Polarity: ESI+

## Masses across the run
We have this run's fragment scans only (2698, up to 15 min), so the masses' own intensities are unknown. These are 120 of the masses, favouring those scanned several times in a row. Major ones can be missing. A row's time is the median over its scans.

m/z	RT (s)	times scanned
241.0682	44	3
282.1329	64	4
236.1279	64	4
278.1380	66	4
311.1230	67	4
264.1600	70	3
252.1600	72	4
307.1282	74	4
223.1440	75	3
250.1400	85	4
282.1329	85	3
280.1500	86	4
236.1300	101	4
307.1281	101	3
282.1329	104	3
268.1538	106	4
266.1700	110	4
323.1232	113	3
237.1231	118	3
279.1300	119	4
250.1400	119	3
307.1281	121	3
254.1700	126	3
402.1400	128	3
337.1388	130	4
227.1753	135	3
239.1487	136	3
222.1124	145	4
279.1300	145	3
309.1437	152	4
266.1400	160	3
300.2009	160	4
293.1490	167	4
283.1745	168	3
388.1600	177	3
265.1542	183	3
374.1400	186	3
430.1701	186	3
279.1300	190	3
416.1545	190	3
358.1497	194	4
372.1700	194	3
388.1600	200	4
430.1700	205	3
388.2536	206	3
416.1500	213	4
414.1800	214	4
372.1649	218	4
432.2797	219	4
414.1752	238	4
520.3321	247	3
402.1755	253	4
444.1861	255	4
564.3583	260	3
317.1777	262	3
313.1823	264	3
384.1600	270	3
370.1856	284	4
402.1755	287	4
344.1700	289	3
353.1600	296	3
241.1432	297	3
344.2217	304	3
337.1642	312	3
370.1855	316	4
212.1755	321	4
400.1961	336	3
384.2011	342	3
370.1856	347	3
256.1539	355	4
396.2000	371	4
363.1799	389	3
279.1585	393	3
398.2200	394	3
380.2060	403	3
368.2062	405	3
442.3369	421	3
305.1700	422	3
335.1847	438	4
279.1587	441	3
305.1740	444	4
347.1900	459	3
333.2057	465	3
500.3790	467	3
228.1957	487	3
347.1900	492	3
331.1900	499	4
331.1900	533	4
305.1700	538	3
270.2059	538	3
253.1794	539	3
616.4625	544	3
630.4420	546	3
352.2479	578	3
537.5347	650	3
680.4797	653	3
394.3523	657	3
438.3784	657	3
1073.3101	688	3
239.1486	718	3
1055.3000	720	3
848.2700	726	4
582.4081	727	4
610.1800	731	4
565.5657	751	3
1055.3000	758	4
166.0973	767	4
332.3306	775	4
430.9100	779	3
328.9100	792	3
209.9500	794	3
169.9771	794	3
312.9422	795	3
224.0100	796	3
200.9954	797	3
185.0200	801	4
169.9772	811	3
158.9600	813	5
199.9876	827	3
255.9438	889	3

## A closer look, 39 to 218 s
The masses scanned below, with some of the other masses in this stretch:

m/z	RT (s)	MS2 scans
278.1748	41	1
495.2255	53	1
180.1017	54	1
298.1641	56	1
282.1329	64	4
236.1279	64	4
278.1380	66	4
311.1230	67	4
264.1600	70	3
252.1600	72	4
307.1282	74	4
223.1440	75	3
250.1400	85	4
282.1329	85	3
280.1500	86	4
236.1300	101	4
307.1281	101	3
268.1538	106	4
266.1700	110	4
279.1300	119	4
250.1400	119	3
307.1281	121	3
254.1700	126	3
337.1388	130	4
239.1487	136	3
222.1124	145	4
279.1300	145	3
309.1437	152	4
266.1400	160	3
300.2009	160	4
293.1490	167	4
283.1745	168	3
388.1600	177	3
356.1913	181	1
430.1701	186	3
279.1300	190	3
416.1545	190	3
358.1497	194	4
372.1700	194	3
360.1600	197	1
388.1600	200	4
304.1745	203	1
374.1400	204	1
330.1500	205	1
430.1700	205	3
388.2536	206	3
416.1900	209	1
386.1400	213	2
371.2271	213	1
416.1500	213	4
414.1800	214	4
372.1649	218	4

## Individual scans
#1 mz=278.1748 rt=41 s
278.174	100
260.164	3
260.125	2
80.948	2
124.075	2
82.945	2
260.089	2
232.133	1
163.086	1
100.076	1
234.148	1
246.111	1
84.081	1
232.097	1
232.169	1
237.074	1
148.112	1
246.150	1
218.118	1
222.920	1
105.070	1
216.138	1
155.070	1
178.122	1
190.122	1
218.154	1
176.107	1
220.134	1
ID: Ion formula C16H24NO3+; adduct and structure open. (p = 0.99).
Assigned peaks: 278.174 C16H24NO3+ precursor; 260.164 C16H22NO2+ (loss of H2O); 234.148 C14H20NO2+ (loss of C2H4O); 232.169 C15H22NO+ (loss of CH2O2); 232.133 C14H18NO2+ (loss of C2H6O); 220.134 C13H18NO2+ (loss of C3H6O); 218.154 C14H20NO+ (loss of C2H4O2); 218.118 C13H16NO2+ (loss of C3H8O); 216.138 C14H18NO+ (loss of C2H6O2); 190.122 C12H16NO+ (loss of C4H8O2); 178.122 C11H16NO+; 176.107 C11H14NO+; 155.070 C8H11O3+; 148.112 C10H14N+; 124.075 C7H10NO+; 105.070 C8H9+; 100.076 C5H10NO+; 84.081 C5H10N+

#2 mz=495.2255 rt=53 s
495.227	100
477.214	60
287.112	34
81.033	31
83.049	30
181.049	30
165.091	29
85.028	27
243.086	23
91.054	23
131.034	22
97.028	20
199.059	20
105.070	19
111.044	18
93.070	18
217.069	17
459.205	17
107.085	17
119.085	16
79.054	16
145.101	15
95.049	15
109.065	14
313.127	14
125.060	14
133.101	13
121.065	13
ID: Formula only (level 4): ion C22H39O10S+; adduct uncertain.
Assigned peaks: 495.227 C22H39O10S+ precursor; 477.214 C22H37O9S+ (loss of H2O); 459.205 C22H35O8S+ (loss of 2 H2O); 313.127 C15H21O7+; 287.112 C13H19O7+; 243.086 C11H15O6+; 217.069 C9H13O6+; 199.059 C9H11O5+; 181.049 C9H9O4+; 165.091 C10H13O2+; 131.034 C5H7O4+; 125.060 C7H9O2+; 121.065 C8H9O+; 119.085 C9H11+; 111.044 C6H7O2+; 109.065 C7H9O+; 107.085 C8H11+; 105.070 C8H9+; 97.028 C5H5O2+; 95.049 C6H7O+; 93.070 C7H9+; 91.054 C7H7+; 85.028 C4H5O2+; 83.049 C5H7O+; 81.033 C5H5O+; 79.054 C6H7+

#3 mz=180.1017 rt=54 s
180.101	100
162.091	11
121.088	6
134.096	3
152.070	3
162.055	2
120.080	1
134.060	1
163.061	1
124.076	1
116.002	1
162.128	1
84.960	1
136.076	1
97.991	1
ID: Likely formula C10H13NO2 ([M+H]+, ion C10H14NO2+). (p = 0.91).
Assigned peaks: 180.101 C10H14NO2+ precursor; 162.091 C10H12NO+ (loss of H2O); 152.070 C8H10NO2+ (loss of C2H4); 136.076 C8H10NO+ (loss of C2H4O); 134.096 C9H12N+ (loss of CH2O2); 134.060 C8H8NO+ (loss of C2H6O); 124.076 C7H10NO+ (loss of C3H4O); 120.080 C8H10N+ (loss of C2H4O2)
Chance of each structure for C10H13NO2 [M+H]+: fusaric acid, CCCCc1ccc(C(=O)O)nc1 10%; 3-(5-ethyl-2-pyridinyl)propanoic acid, CCc1ccc(CCC(=O)O)nc1 4%; other 86%

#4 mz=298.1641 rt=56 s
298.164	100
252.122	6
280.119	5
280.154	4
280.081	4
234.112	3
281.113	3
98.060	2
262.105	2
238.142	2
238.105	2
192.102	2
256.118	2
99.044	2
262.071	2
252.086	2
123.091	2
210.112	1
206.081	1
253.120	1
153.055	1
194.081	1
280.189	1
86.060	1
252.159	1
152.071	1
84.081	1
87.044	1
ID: Ion formula C15H24NO5+; adduct and structure open. (p = 0.91).
Assigned peaks: 298.164 C15H24NO5+ precursor; 280.154 C15H22NO4+ (loss of H2O); 256.118 C12H18NO5+ (loss of C3H6); 252.159 C14H22NO3+ (loss of CH2O2); 252.122 C13H18NO4+ (loss of C2H6O); 238.142 C13H20NO3+ (loss of C2H4O2); 234.112 C13H16NO3+; 210.112 C11H16NO3+ (loss of C4H8O2); 194.081 C10H12NO3+; 192.102 C11H14NO2+; 153.055 C8H9O3+; 152.071 C8H10NO2+; 99.044 C5H7O2+; 98.060 C5H8NO+; 87.044 C4H7O2+; 86.060 C4H8NO+; 84.081 C5H10N+

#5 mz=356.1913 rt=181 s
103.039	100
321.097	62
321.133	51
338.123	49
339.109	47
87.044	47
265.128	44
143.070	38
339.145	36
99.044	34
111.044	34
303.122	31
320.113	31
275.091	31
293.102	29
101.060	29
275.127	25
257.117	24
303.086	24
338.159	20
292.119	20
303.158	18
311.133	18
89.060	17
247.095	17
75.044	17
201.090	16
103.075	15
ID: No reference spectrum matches. No confident formula. Precursor loses C2H7N to 311.133, C3H9NO2 to 265.128. Fragments with one fitting formula: 143.070 C7H11O3+, 111.044 C6H7O2+, 103.075 C5H11O2+, 103.039 C4H7O3+, 101.060 C5H9O2+, 99.044 C5H7O2+, 89.060 C4H9O2+, 87.044 C4H7O2+, 75.044 C3H7O2+.

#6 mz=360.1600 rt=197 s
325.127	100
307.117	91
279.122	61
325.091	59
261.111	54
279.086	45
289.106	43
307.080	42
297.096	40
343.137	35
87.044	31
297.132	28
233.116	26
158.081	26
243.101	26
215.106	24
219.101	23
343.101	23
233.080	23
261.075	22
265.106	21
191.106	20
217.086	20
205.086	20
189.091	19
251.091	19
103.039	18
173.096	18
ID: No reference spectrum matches. No confident formula. Fragments with one fitting formula: 158.081 C7H12NO3+, 103.039 C4H7O3+, 87.044 C4H7O2+.

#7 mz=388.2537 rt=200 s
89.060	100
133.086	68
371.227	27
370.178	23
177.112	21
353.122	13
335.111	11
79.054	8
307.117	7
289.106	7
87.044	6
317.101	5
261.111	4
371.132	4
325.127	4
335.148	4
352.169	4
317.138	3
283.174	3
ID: Likely Octaethylene glycol, OCCOCCOCCOCCOCCOCCOCCOCCO (C16H34O9, [M+NH4]+). (p = 0.87). Class: Organooxygen compounds.
Assigned peaks: 371.227 C16H35O9+ (loss of NH3); 177.112 C8H17O4+; 89.060 C4H9O2+; 87.044 C4H7O2+; 79.054 C6H7+
Chance of each structure for C16H34O9 [M+NH4]+: Octaethylene glycol, OCCOCCOCCOCCOCCOCCOCCOCCO 87%; other 13%

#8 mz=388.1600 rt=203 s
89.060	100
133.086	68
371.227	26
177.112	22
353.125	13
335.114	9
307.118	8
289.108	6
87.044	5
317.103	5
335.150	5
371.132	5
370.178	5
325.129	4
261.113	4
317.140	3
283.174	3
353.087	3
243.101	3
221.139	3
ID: Likely formula C17H22O9 ([M+NH4]+, ion C17H26NO9+). (p = 0.85).
Assigned peaks: 371.132 C17H23O9+ (loss of NH3); 289.108 C16H17O5+; 261.113 C15H17O4+; 177.112 C8H17O4+; 89.060 C4H9O2+; 87.044 C4H7O2+

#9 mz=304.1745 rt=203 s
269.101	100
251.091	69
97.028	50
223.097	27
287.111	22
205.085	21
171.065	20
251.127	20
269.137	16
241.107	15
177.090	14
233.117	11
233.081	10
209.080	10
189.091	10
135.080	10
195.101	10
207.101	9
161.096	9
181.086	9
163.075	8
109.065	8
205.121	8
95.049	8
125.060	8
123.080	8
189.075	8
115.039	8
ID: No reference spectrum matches. No confident formula. Precursor loses H2O + NH3 to 269.137. Fragments with one fitting formula: 171.065 C8H11O4+, 135.080 C9H11O+, 125.060 C7H9O2+, 123.080 C8H11O+, 115.039 C5H7O3+, 109.065 C7H9O+, 97.028 C5H5O2+, 95.049 C6H7O+.

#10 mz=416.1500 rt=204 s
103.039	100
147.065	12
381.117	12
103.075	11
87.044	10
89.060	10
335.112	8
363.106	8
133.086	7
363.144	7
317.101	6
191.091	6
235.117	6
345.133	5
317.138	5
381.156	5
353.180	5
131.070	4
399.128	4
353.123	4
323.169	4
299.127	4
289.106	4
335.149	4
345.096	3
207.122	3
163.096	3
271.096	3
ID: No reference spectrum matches. Formula candidates: C20H27NNaO5S+ 0.14. Fragments with one fitting formula: 103.075 C5H11O2+, 103.039 C4H7O3+, 89.060 C4H9O2+, 87.044 C4H7O2+.

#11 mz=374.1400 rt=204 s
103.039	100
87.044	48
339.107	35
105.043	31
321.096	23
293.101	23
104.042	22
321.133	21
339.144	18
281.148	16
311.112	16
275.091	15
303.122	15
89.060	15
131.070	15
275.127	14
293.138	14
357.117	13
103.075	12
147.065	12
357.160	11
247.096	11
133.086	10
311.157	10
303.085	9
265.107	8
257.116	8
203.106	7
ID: Likely calcium adduct ion: CaC16H29NO4Cl+. A better scan would help confirm this. (p = 0.70)

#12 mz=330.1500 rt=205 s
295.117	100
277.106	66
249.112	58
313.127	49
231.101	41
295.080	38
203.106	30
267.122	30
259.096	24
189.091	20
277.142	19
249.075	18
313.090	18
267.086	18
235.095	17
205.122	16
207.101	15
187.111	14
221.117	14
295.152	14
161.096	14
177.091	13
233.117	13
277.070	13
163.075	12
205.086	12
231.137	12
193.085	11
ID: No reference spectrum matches. No confident formula.

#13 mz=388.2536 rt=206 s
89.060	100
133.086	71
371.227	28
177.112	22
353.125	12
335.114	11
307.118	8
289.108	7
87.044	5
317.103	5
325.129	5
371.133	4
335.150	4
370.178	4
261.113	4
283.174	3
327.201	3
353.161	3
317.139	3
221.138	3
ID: Likely Octaethylene glycol, OCCOCCOCCOCCOCCOCCOCCOCCO (C16H34O9, [M+NH4]+). (p = 0.88). Class: Organooxygen compounds.
Assigned peaks: 371.227 C16H35O9+ (loss of NH3); 177.112 C8H17O4+; 89.060 C4H9O2+; 87.044 C4H7O2+
Chance of each structure for C16H34O9 [M+NH4]+: Octaethylene glycol, OCCOCCOCCOCCOCCOCCOCCOCCO 88%; other 12%

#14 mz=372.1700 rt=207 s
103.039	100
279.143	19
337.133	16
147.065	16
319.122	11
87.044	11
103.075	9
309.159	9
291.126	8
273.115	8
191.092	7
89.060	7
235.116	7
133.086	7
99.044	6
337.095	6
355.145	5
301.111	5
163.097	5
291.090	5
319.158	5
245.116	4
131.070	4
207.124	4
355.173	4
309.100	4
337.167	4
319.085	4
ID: Likely metal adduct ion. A better scan would help confirm this. (p = 0.77)

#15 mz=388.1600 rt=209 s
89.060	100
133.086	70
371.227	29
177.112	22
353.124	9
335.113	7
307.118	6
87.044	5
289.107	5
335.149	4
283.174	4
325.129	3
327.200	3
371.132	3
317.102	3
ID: Likely formula C17H22O9 ([M+NH4]+, ion C17H26NO9+). (p = 0.86).
Assigned peaks: 353.124 C17H21O8+ (loss of H2O + NH3); 335.113 C17H19O7+ (loss of 2 H2O + NH3); 307.118 C16H19O6+; 289.107 C16H17O5+; 177.112 C8H17O4+; 89.060 C4H9O2+; 87.044 C4H7O2+

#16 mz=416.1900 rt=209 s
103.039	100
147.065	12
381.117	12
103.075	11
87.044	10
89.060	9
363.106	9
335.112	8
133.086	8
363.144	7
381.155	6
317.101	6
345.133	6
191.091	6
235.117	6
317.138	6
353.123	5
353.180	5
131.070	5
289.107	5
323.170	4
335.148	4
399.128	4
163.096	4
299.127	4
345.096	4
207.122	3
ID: Ion formula probably C19H30NO9+. (p = 0.62).
Assigned peaks: 381.155 C19H25O8+ (loss of H2O + NH3); 363.144 C19H23O7+ (loss of 2 H2O + NH3); 353.123 C17H21O8+; 345.133 C19H21O6+; 335.148 C18H23O6+; 335.112 C17H19O7+; 323.170 C14H27O8+ (loss of C5H3NO); 317.138 C18H21O5+; 317.101 C17H17O6+; 289.107 C16H17O5+; 235.117 C10H19O6+; 191.091 C8H15O5+; 147.065 C6H11O4+; 131.070 C6H11O3+; 103.075 C5H11O2+; 103.039 C4H7O3+; 89.060 C4H9O2+; 87.044 C4H7O2+

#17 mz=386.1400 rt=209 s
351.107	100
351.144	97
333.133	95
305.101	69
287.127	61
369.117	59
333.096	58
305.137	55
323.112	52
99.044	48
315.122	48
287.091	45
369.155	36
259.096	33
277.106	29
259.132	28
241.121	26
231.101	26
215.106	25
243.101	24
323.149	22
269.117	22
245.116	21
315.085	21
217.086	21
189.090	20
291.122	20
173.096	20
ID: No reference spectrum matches. No confident formula. Fragments with one fitting formula: 99.044 C5H7O2+.

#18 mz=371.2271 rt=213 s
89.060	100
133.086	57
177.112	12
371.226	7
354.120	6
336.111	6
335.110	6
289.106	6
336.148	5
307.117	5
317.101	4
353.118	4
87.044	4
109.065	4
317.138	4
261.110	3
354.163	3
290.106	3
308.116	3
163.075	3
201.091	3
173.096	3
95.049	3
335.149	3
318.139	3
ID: Tentatively Octaethylene glycol, OCCOCCOCCOCCOCCOCCOCCOCCO (C16H34O9, [M+H]+). (p = 0.64).
Assigned peaks: 371.226 C16H35O9+ precursor; 177.112 C8H17O4+; 89.060 C4H9O2+
Chance of each structure for C16H34O9 [M+H]+: Octaethylene glycol, OCCOCCOCCOCCOCCOCCOCCOCCO 64%; other 36%

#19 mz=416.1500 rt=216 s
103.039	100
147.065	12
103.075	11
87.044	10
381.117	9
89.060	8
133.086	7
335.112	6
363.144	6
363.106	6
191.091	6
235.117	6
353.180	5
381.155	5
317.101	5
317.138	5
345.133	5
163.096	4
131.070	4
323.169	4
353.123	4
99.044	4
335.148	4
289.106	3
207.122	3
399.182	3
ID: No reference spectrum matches. Formula candidates: C20H27NNaO5S+ 0.13. Fragments with one fitting formula: 147.065 C6H11O4+, 103.075 C5H11O2+, 103.039 C4H7O3+, 89.060 C4H9O2+, 87.044 C4H7O2+.

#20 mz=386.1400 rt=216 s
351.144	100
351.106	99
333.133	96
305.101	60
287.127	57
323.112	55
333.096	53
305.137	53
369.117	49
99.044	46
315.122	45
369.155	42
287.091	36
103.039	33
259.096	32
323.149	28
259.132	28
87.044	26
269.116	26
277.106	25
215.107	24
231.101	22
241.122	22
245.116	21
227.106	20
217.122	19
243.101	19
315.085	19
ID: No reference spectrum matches. No confident formula. Fragments with one fitting formula: 103.039 C4H7O3+, 99.044 C5H7O2+, 87.044 C4H7O2+.

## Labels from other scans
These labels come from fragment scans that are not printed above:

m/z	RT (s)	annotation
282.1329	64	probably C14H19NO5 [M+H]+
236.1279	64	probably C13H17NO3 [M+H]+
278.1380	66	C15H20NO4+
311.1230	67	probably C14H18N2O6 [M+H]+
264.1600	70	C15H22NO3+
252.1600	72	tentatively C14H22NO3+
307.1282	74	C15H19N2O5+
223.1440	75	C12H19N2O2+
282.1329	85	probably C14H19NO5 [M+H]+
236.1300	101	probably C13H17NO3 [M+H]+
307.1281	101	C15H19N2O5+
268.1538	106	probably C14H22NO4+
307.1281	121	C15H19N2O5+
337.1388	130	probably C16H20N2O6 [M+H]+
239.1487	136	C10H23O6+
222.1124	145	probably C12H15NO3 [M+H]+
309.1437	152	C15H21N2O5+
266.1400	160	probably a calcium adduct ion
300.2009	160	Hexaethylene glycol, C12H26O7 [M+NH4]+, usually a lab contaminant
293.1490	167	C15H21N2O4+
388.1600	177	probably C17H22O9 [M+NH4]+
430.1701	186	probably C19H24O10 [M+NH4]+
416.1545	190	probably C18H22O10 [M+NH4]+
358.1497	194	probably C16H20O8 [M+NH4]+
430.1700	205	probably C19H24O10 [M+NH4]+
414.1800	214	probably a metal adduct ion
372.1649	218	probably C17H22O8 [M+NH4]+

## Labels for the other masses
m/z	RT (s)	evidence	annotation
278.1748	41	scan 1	C16H24NO3+
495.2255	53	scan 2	C22H39O10S+
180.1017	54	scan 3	probably C10H13NO2 [M+H]+
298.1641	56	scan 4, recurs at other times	C15H24NO5+ (perhaps background, or a peak's tail)
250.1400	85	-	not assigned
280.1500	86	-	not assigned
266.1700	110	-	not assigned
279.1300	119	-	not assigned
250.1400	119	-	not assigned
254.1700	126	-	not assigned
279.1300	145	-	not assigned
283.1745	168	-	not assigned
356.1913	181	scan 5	not assigned
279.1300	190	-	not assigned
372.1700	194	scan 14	probably a metal adduct ion
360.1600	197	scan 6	not assigned
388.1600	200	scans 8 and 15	probably C17H22O9 [M+NH4]+
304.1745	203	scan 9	not assigned
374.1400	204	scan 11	probably a calcium adduct ion
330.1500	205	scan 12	not assigned
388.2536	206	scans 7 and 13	likely Octaethylene glycol, C16H34O9 [M+NH4]+, usually a lab contaminant
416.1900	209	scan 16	tentatively C19H30NO9+
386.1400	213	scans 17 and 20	not assigned
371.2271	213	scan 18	tentatively Octaethylene glycol, C16H34O9 [M+H]+, usually a lab contaminant
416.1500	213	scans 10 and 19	not assigned